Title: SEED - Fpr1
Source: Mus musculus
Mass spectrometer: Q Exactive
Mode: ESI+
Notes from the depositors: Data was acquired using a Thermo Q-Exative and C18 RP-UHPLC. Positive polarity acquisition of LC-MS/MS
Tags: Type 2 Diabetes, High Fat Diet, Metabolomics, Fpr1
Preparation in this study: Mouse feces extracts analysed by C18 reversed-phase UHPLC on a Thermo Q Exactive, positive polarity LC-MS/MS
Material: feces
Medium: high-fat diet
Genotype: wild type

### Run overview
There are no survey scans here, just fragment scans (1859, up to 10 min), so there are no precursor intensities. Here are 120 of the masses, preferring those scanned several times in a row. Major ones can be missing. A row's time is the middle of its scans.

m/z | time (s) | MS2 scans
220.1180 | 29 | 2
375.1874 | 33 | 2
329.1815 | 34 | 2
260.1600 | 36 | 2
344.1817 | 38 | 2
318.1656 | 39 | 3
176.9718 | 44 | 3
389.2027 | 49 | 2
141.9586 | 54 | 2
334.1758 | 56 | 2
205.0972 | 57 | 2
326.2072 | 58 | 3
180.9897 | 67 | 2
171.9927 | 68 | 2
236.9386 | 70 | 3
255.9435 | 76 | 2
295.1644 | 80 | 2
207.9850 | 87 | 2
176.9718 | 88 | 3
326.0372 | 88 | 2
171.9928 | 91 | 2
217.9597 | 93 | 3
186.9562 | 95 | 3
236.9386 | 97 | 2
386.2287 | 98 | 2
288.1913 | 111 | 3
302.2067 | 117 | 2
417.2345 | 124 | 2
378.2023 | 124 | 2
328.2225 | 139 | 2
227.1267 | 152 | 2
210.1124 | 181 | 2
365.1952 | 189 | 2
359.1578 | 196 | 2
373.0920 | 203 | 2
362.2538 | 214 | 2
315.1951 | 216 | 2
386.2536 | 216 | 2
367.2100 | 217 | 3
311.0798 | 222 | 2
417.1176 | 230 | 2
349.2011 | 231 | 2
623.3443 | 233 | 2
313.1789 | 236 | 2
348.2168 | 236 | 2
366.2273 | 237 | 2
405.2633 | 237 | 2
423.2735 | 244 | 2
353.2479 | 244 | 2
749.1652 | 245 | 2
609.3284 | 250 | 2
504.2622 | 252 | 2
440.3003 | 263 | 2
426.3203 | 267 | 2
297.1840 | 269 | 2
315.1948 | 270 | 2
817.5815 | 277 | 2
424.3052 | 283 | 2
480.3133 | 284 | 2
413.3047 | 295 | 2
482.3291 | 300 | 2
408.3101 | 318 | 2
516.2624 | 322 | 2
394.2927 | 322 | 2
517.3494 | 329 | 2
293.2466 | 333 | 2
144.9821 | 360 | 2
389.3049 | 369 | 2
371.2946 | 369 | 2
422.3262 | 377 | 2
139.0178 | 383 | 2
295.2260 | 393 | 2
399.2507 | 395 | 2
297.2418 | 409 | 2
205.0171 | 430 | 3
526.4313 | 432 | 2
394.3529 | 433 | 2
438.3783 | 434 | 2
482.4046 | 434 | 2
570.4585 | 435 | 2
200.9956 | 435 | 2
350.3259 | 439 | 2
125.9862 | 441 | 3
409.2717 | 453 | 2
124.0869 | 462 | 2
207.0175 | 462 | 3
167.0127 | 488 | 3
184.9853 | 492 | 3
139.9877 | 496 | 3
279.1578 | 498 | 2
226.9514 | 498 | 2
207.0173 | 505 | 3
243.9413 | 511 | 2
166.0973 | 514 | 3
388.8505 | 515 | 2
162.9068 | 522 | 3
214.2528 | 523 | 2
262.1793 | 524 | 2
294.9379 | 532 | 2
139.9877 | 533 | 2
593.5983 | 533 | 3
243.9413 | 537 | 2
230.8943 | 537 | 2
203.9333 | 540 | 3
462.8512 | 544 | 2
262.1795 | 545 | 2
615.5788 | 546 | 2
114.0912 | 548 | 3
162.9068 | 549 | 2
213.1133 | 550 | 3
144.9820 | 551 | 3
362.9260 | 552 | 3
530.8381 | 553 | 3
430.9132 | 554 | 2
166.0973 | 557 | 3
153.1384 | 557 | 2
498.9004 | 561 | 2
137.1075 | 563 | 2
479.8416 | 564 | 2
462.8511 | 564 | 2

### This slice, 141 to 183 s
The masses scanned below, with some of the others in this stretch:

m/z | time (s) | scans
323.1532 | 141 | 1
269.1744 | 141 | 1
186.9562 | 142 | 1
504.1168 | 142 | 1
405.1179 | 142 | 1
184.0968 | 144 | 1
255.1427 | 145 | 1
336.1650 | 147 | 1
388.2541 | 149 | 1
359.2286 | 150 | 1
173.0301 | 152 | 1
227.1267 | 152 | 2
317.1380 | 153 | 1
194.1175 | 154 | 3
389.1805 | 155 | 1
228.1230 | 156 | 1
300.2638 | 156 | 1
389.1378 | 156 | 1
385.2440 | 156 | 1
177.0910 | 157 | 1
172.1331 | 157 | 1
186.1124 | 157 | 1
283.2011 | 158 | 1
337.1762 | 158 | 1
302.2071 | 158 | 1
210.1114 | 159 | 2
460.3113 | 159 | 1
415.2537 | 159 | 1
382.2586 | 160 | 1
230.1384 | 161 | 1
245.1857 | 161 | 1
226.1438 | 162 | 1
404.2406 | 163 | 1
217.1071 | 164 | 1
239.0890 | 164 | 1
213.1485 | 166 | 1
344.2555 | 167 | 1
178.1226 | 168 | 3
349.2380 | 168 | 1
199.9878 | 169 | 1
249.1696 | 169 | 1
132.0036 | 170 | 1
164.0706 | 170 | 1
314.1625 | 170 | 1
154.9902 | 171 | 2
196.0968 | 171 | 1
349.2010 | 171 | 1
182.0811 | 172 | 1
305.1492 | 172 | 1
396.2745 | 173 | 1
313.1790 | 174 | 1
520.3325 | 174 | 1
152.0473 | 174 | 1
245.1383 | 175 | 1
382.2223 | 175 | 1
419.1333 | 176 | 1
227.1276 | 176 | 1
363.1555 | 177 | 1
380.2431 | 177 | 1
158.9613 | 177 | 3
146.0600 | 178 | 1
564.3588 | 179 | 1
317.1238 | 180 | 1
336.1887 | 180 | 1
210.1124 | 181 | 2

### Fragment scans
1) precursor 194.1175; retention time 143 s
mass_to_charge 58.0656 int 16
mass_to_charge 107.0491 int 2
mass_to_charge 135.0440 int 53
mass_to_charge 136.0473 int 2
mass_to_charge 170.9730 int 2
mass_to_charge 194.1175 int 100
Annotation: [M]+ of C11H16NO2; best candidate, uncertain: (4-carboxyphenyl)methyl-trimethylazanium, C[N+](C)(C)Cc1ccc(C(=O)O)cc1. (p = 0.58).
Peak assignments: 194.1175: precursor; 135.0440: C8H7O2+; 107.0491: C7H7O+; 58.0656: C3H8N+
Chance of each structure for C11H16NO2 [M]+: (4-carboxyphenyl)methyl-trimethylazanium, C[N+](C)(C)Cc1ccc(C(=O)O)cc1: 0.58; (3-carboxyphenyl)methyl-trimethylazanium, C[N+](C)(C)Cc1cccc(C(=O)O)c1: 0.06; none of these: 0.36

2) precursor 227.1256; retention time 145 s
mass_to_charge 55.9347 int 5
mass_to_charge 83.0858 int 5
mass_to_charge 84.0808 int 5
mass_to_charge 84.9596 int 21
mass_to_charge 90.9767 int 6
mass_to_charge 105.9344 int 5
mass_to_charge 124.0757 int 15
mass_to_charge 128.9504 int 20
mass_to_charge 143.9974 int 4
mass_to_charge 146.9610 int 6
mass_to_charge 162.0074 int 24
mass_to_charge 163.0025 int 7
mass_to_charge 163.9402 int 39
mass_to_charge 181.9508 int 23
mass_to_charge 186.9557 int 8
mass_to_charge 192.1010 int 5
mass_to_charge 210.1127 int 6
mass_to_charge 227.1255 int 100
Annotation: By mass alone: 84.0808 C5H10N+, 83.0858 C6H11+. Formula: undetermined. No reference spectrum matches.

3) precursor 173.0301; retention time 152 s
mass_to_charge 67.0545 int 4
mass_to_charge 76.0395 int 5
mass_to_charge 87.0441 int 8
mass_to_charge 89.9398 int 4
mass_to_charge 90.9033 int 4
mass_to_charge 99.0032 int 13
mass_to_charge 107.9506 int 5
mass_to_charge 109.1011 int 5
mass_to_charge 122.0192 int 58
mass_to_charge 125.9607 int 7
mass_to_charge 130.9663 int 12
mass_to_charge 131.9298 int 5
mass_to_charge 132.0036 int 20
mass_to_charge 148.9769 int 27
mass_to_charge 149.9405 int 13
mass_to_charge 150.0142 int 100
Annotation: Likely inorganic or metal-containing ion. This scan alone may not settle the call. (p = 0.78)

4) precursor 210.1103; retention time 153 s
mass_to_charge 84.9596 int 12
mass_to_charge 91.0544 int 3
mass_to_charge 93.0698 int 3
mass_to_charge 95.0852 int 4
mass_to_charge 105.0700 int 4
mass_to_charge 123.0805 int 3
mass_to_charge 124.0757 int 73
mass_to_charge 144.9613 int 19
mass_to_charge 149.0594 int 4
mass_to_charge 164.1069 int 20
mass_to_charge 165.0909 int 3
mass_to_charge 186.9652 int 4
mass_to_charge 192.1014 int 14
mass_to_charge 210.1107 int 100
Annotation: By mass alone: 95.0852 C7H11+. Formula: undetermined. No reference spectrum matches.

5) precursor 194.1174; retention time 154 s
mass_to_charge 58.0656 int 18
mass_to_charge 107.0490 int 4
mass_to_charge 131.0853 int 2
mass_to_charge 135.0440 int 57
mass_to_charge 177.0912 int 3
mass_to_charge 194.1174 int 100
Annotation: [M]+ of C11H16NO2; best candidate, uncertain: (4-carboxyphenyl)methyl-trimethylazanium, C[N+](C)(C)Cc1ccc(C(=O)O)cc1. (p = 0.56).
Peak assignments: 194.1174: precursor; 177.0912: C11H13O2+; 135.0440: C8H7O2+; 131.0853: C10H11+; 107.0490: C7H7O+; 58.0656: C3H8N+
Chance of each structure for C11H16NO2 [M]+: (4-carboxyphenyl)methyl-trimethylazanium, C[N+](C)(C)Cc1ccc(C(=O)O)cc1: 0.56; (3-carboxyphenyl)methyl-trimethylazanium, C[N+](C)(C)Cc1cccc(C(=O)O)c1: 0.06; none of these: 0.38

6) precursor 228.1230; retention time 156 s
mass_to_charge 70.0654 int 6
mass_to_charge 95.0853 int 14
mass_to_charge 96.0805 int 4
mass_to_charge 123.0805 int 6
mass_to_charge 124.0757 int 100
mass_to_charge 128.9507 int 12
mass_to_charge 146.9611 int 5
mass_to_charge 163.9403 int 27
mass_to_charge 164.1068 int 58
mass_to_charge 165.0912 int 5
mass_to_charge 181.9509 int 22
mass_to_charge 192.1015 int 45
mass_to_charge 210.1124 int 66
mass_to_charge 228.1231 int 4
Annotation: Ion C11H18NO4+, likely [M+H]+ of C11H17NO4; structure open. (p = 0.85).
Peak assignments: 228.1231: precursor; 210.1124: C11H16NO3+; 192.1015: C11H14NO2+; 165.0912: C10H13O2+; 164.1068: C10H14NO+; 124.0757: C7H10NO+; 123.0805: C8H11O+; 96.0805: C6H10N+; 95.0853: C7H11+; 70.0654: C4H8N+

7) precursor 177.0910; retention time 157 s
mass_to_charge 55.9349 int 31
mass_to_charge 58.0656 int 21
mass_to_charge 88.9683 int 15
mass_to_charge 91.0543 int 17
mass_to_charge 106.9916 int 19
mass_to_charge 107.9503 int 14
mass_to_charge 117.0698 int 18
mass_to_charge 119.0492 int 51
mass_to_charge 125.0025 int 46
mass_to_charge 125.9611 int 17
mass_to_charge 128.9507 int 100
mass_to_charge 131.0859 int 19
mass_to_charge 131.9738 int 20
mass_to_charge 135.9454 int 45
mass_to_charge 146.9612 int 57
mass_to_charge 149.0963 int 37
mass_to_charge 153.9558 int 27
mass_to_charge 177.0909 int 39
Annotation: Best ion formula, uncertain: C11H13O2+. Another ion of the same compound would help confirm this. Some main peaks are unassigned, so the spectrum may be mixed.

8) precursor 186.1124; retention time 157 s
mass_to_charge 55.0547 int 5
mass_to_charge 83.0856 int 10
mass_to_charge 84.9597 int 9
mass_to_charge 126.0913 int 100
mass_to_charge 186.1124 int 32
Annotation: Ion C9H16NO3+, likely [M+H]+ of C9H15NO3; structure open. (p = 0.93).
Peak assignments: 186.1124: precursor; 126.0913: C7H12NO+; 83.0856: C6H11+; 55.0547: C4H7+

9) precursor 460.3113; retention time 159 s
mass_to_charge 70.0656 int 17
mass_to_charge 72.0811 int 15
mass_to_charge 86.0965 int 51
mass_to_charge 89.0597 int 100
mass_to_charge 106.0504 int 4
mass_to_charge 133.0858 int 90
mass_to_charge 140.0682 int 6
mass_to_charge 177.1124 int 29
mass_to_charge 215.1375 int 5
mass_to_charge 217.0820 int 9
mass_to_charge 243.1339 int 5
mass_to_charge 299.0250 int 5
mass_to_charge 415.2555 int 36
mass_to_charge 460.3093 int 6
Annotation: Best ion formula, uncertain: C20H46NO10+. (p = 0.88). Class: Organooxygen compounds.
Peak assignments: 460.3093: precursor; 415.2555: C18H39O10+; 177.1124: C8H17O4+; 133.0858: C6H13O3+; 89.0597: C4H9O2+

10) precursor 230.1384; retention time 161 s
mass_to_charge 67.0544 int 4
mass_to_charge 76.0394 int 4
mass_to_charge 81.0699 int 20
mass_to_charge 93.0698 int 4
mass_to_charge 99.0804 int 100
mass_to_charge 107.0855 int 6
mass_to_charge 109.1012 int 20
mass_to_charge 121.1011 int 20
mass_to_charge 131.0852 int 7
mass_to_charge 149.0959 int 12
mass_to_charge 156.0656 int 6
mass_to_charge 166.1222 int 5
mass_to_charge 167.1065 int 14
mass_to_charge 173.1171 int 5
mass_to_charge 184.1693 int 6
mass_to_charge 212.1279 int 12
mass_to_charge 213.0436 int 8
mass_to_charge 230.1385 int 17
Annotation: Ion C11H20NO4+, likely [M+H]+ of C11H19NO4; structure open. (p = 0.83).
Peak assignments: 230.1385: precursor; 212.1279: C11H18NO3+; 173.1171: C9H17O3+; 167.1065: C10H15O2+; 166.1222: C10H16NO+; 156.0656: C7H10NO3+; 149.0959: C10H13O+; 131.0852: C10H11+; 121.1011: C9H13+; 109.1012: C8H13+; 107.0855: C8H11+; 99.0804: C6H11O+; 93.0698: C7H9+; 81.0699: C6H9+; 76.0394: C2H6NO2+; 67.0544: C5H7+

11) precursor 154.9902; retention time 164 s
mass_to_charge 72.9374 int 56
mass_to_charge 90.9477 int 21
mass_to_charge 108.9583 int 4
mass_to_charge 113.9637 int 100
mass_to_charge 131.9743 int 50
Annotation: Likely inorganic or metal-containing ion. (p = 0.80)

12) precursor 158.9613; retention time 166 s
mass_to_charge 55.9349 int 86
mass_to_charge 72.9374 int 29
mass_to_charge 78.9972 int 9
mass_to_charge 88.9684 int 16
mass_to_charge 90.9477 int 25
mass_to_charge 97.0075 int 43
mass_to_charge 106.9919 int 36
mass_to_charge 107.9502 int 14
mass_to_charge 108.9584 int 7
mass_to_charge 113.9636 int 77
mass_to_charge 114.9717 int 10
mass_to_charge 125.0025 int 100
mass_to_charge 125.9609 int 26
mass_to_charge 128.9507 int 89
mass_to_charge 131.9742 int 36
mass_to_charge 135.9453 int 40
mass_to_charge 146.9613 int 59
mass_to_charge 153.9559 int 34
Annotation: Likely salt cluster ion. (p = 0.80)

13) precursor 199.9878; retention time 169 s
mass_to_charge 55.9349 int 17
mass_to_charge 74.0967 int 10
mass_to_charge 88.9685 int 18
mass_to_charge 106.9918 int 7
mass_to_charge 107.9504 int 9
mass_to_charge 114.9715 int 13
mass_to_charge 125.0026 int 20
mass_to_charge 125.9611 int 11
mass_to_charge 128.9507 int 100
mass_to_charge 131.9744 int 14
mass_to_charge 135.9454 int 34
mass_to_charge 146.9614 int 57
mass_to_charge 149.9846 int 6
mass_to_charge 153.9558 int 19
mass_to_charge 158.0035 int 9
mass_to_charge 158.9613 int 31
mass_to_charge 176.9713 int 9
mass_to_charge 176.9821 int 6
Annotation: Likely inorganic or metal-containing ion. (p = 0.80)

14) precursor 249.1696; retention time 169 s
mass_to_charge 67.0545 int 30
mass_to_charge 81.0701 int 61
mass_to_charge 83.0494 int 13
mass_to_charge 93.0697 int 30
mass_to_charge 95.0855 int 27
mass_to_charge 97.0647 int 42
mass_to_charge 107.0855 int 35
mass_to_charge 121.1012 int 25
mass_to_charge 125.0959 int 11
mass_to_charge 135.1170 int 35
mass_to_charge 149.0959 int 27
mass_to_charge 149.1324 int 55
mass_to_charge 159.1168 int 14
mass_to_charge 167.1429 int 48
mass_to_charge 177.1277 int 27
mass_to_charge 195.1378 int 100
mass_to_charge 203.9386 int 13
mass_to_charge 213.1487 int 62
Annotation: Ion C12H25O5+, likely [M+H]+ of C12H24O5; structure open. (p = 0.96).
Peak assignments: 213.1487: C12H21O3+; 195.1378: C12H19O2+; 177.1277: C12H17O+; 167.1429: C11H19O+; 159.1168: C12H15+; 149.1324: C11H17+; 149.0959: C10H13O+; 135.1170: C10H15+; 125.0959: C8H13O+; 121.1012: C9H13+; 107.0855: C8H11+; 97.0647: C6H9O+; 95.0855: C7H11+; 93.0697: C7H9+; 83.0494: C5H7O+; 81.0701: C6H9+; 67.0545: C5H7+
Chance of each structure for C12H24O5 [M+H]+: O=C(O)CCCCCCCCC(O)C(O)CO (in silico): 0.09; O=C(O)CCCCCCCC(O)C(O)CCO (in silico): 0.03; none of these: 0.88

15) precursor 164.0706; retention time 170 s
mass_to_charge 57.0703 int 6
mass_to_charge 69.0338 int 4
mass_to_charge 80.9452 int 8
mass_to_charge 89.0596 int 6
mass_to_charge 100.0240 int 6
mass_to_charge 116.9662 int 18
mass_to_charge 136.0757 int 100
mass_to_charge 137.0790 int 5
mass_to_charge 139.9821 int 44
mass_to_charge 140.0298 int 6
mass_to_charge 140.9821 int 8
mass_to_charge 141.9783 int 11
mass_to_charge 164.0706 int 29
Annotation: The ion is C9H10NO2+. Another ion of the same compound would help confirm this. (p = 0.92).
Peak assignments: 164.0706: precursor; 136.0757: C8H10NO+; 69.0338: C4H5O+

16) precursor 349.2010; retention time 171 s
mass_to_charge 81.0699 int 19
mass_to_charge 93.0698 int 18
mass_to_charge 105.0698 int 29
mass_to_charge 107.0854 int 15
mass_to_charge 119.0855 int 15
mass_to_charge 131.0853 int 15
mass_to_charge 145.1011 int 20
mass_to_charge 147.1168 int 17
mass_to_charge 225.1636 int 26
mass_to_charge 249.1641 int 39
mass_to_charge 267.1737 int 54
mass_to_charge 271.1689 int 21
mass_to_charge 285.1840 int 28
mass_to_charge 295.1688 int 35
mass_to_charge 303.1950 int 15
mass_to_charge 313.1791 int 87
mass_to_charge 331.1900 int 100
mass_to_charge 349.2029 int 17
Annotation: Ion C20H29O5+, likely [M+H]+ of C20H28O5; structure open. (p = 0.80).
Peak assignments: 349.2029: precursor; 331.1900: C20H27O4+; 313.1791: C20H25O3+; 303.1950: C19H27O3+; 295.1688: C20H23O2+; 285.1840: C19H25O2+; 271.1689: C18H23O2+; 267.1737: C19H23O+; 249.1641: C19H21+; 225.1636: C17H21+; 147.1168: C11H15+; 145.1011: C11H13+; 131.0853: C10H11+; 119.0855: C9H11+; 107.0854: C8H11+; 105.0698: C8H9+; 93.0698: C7H9+; 81.0699: C6H9+

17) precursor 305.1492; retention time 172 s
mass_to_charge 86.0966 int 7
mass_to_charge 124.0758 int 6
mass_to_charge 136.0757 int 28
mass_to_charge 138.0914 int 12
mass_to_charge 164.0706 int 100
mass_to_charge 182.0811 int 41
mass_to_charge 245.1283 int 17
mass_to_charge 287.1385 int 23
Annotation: The ion is C16H21N2O4+. (p = 0.99).
Peak assignments: 287.1385: C16H19N2O3+; 245.1283: C14H17N2O2+; 182.0811: C9H12NO3+; 164.0706: C9H10NO2+; 138.0914: C8H12NO+; 136.0757: C8H10NO+; 124.0758: C7H10NO+; 86.0966: C5H12N+

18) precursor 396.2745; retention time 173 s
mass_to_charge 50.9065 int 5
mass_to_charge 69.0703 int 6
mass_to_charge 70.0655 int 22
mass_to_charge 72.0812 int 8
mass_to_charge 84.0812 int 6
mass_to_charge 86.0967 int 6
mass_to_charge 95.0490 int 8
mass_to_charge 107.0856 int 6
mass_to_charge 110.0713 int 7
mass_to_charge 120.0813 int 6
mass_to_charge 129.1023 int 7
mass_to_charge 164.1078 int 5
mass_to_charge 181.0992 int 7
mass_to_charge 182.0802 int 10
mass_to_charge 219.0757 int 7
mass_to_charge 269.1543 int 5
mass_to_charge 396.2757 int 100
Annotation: By mass alone: 129.1023 C6H13N2O+, 120.0813 C8H10N+, 110.0713 C5H8N3+, 107.0856 C8H11+, 95.0490 C6H7O+, 86.0967 C5H12N+, 84.0812 C5H10N+, 72.0812 C4H10N+, 70.0655 C4H8N+, 69.0703 C5H9+. Formula: undetermined. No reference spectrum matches.

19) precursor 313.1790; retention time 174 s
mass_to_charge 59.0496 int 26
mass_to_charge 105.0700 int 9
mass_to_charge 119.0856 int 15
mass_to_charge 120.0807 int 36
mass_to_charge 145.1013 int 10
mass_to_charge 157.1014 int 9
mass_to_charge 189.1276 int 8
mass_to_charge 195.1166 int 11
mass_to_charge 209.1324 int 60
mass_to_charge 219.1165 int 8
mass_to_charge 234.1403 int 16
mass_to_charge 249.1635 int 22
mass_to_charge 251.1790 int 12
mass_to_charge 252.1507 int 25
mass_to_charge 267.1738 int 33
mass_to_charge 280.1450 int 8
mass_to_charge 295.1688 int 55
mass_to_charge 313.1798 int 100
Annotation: Elutes with scan 16, and together they fit one molecule, C20H28O5, as [M+H]+ there and [M+H-2H2O]+ here. Going by this scan only: Losses from the precursor: H2O to 295.1688, CH2O2 to 267.1738, CH2O2 + H2O to 249.1635. By mass alone: 157.1014 C12H13+, 145.1013 C11H13+, 120.0807 C8H10N+, 119.0856 C9H11+, 105.0700 C8H9+, 59.0496 C3H7O+. Formula: undetermined. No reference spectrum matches.

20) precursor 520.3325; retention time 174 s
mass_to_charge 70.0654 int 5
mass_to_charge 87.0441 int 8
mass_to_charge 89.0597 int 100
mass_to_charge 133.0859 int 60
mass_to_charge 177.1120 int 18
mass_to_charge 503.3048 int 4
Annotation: Putatively undecaethylene glycol (C22H46O12, [M+NH4]+): OCCOCCOCCOCCOCCOCCOCCOCCOCCOCCOCCO. (Organooxygen compounds).
Peak assignments: 503.3048: C22H47O12+; 177.1120: C8H17O4+ (*CCOCCOCCOCCO); 133.0859: C6H13O3+ (*CCOCCOCCO); 89.0597: C4H9O2+ (*CCOCCO); 87.0441: C4H7O2+

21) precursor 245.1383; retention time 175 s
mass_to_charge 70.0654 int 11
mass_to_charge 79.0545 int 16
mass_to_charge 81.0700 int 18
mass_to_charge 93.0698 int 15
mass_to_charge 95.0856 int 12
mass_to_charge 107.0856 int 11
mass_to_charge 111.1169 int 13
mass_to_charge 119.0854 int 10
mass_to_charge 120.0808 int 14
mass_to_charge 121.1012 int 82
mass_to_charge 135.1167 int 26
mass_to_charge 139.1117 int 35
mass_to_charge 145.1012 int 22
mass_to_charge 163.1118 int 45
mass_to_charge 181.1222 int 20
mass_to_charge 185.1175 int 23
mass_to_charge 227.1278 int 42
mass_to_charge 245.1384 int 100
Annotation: Formula C12H20O5 ([M+H]+), rings plus double bonds: 3. No structure assigned.
Peak assignments: 245.1384: precursor; 227.1278: C12H19O4+; 185.1175: C10H17O3+; 181.1222: C11H17O2+; 163.1118: C11H15O+; 145.1012: C11H13+; 139.1117: C9H15O+; 135.1167: C10H15+; 121.1012: C9H13+; 119.0854: C9H11+; 111.1169: C8H15+; 107.0856: C8H11+; 95.0856: C7H11+; 93.0698: C7H9+; 81.0700: C6H9+; 79.0545: C6H7+

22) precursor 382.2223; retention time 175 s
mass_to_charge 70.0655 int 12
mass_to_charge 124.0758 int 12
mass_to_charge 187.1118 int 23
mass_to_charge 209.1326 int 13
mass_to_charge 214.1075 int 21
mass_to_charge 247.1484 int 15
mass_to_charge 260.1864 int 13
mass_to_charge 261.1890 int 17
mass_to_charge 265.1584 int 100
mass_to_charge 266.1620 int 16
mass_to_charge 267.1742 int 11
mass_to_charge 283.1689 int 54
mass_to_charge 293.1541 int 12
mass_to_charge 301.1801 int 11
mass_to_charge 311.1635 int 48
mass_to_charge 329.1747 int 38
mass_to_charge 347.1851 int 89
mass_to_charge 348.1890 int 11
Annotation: The ion is C20H32NO6+. (p = 0.97).
Peak assignments: 347.1851: C20H27O5+; 329.1747: C20H25O4+; 311.1635: C20H23O3+; 301.1801: C19H25O3+; 293.1541: C20H21O2+; 283.1689: C19H23O2+; 267.1742: C19H23O+; 265.1584: C19H21O+; 260.1864: C13H26NO4+; 247.1484: C19H19+; 214.1075: C10H16NO4+; 209.1326: C16H17+; 187.1118: C13H15O+

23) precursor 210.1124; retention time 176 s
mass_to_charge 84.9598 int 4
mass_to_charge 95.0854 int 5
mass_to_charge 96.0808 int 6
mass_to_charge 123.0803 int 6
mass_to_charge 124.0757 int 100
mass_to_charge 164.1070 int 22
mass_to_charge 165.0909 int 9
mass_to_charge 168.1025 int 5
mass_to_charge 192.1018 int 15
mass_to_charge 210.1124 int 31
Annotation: The ion is C11H16NO3+. (p = 1.00).
Peak assignments: 210.1124: precursor; 192.1018: C11H14NO2+; 168.1025: C9H14NO2+; 165.0909: C10H13O2+; 164.1070: C10H14NO+; 124.0757: C7H10NO+; 123.0803: C8H11O+; 96.0808: C6H10N+; 95.0854: C7H11+

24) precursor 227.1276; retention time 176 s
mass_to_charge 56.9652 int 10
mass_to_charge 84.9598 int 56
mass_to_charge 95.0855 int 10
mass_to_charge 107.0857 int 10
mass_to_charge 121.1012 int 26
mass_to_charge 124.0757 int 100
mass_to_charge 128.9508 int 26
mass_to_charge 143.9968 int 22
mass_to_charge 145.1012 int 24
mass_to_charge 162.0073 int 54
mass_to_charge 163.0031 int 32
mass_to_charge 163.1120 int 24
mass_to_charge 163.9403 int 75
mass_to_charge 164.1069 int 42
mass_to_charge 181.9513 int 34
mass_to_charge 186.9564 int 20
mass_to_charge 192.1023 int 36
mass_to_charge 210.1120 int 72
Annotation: The ion is C12H19O4+. This scan alone may not settle the call. Some main peaks are unassigned, so the spectrum may be mixed.

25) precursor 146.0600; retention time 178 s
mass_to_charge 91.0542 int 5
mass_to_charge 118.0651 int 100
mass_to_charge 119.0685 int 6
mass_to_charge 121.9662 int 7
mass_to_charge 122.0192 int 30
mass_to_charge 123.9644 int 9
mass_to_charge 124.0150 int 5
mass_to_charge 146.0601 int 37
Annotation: The ion is C9H8NO+. (p = 1.00). Class: Indoles and derivatives.
Peak assignments: 146.0601: precursor; 118.0651: C8H8N+; 91.0542: C7H7+

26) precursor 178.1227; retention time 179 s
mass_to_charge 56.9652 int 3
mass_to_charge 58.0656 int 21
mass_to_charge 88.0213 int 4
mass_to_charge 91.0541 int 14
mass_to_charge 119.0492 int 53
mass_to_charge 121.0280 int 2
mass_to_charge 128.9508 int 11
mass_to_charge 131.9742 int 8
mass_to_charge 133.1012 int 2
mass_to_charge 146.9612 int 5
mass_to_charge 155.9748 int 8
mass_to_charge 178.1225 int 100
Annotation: The ion is C11H16NO+. (p = 1.00).
Peak assignments: 178.1225: precursor; 133.1012: C10H13+; 119.0492: C8H7O+; 91.0541: C7H7+; 58.0656: C3H8N+
Chance of each structure for C11H16NO [M]+: (2-formylphenyl)methyl-trimethylazanium, C[N+](C)(C)Cc1ccccc1C=O: 0.28; trimethyl(phenacyl)azanium, C[N+](C)(C)CC(=O)c1ccccc1: 0.17; (3-formylphenyl)methyl-trimethylazanium, C[N+](C)(C)Cc1cccc(C=O)c1: 0.11; (4-formylphenyl)methyl-trimethylazanium, C[N+](C)(C)Cc1ccc(C=O)cc1: 0.07; none of these: 0.37

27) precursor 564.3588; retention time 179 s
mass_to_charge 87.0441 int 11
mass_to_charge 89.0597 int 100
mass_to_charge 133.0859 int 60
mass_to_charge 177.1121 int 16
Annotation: dodecaethylene glycol, C24H50O13, [M+NH4]+, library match (level 2). SMILES C(COCCOCCOCCOCCOCCOCCOCCOCCO)OCCOCCOCCO.
Peak assignments: 177.1121: C8H17O4+ (*CCOCCOCCOCCO); 133.0859: C6H13O3+ (*CCOCCOCCO); 89.0597: C4H9O2+ (*CCOCCO); 87.0441: C4H7O2+

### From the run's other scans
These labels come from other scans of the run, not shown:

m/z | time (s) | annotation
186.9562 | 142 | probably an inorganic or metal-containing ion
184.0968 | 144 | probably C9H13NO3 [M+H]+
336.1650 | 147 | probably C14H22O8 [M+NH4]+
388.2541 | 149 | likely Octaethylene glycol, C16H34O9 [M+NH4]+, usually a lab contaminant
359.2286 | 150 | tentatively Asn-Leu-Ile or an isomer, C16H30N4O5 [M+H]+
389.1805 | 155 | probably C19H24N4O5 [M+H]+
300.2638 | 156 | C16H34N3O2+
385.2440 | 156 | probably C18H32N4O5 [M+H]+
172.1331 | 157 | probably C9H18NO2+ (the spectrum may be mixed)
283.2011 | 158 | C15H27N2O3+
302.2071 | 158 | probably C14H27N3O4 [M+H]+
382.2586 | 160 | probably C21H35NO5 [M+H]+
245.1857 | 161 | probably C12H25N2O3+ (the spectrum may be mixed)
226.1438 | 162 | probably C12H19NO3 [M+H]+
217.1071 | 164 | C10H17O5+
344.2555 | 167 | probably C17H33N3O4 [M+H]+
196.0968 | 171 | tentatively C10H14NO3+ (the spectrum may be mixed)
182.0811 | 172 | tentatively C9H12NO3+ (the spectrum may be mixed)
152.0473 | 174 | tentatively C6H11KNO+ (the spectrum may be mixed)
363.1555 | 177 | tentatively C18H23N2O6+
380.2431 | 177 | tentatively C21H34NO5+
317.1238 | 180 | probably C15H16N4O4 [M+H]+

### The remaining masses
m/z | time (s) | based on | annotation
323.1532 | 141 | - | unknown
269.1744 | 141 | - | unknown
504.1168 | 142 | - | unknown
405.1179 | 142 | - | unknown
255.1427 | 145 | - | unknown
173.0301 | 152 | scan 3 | probably an inorganic or metal-containing ion
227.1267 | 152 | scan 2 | unknown
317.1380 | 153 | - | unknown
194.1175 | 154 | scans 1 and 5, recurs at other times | tentatively (4-carboxyphenyl)methyl-trimethylazanium, C11H16NO2 [M]+, usually a lab contaminant (perhaps background, or a peak's tail)
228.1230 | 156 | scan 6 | probably C11H17NO4 [M+H]+
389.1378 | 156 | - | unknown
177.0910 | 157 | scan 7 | tentatively C11H13O2+ (the spectrum may be mixed)
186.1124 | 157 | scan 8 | probably C9H15NO3 [M+H]+
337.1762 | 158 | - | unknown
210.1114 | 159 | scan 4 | unknown
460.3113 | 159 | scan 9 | tentatively C20H46NO10+
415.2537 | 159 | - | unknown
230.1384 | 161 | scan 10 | probably C11H19NO4 [M+H]+
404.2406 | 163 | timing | probably [M+Na]+ of the molecule that gives 382.2586 (C21H35NO5)
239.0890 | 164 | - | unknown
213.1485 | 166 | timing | probably [M+H-2H2O]+ of the molecule that gives 249.1696 (C12H24O5)
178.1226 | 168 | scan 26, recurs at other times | C11H16NO+ (perhaps background, or a peak's tail)
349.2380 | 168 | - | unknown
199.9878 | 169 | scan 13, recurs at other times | probably an inorganic or metal-containing ion (perhaps background, or a peak's tail)
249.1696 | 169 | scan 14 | probably C12H24O5 [M+H]+
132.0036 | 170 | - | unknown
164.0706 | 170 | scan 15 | probably C9H10NO2+
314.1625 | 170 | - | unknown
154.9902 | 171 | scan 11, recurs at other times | probably an inorganic or metal-containing ion (perhaps background, or a peak's tail)
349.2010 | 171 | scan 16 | probably C20H28O5 [M+H]+
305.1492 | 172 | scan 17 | C16H21N2O4+
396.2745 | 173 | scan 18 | unknown
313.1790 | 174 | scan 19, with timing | probably [M+H-2H2O]+ of the molecule that gives 349.2010 (C20H28O5)
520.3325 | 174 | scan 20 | putatively undecaethylene glycol, C22H46O12 [M+NH4]+, usually a lab contaminant
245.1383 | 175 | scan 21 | probably C12H20O5 [M+H]+
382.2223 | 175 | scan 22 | C20H32NO6+
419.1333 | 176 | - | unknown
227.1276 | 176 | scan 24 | probably C12H19O4+ (the spectrum may be mixed)
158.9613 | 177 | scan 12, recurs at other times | probably a salt cluster ion (perhaps background, or a peak's tail)
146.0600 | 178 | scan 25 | C9H8NO+
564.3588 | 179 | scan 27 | putatively dodecaethylene glycol, C24H50O13 [M+NH4]+, usually a lab contaminant
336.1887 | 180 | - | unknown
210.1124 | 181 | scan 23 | C11H16NO3+

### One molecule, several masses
- At 160 s, 2 masses probably come from one molecule, C21H35NO5: 382.2586 [M+H]+ and 404.2406 [M+Na]+.
- At 169 s, 2 masses probably come from one molecule, C12H24O5: 249.1696 [M+H]+ and 213.1485 [M+H-2H2O]+.
- At 171 s, 2 masses probably come from one molecule, C20H28O5: 349.2010 [M+H]+ and 313.1790 [M+H-2H2O]+.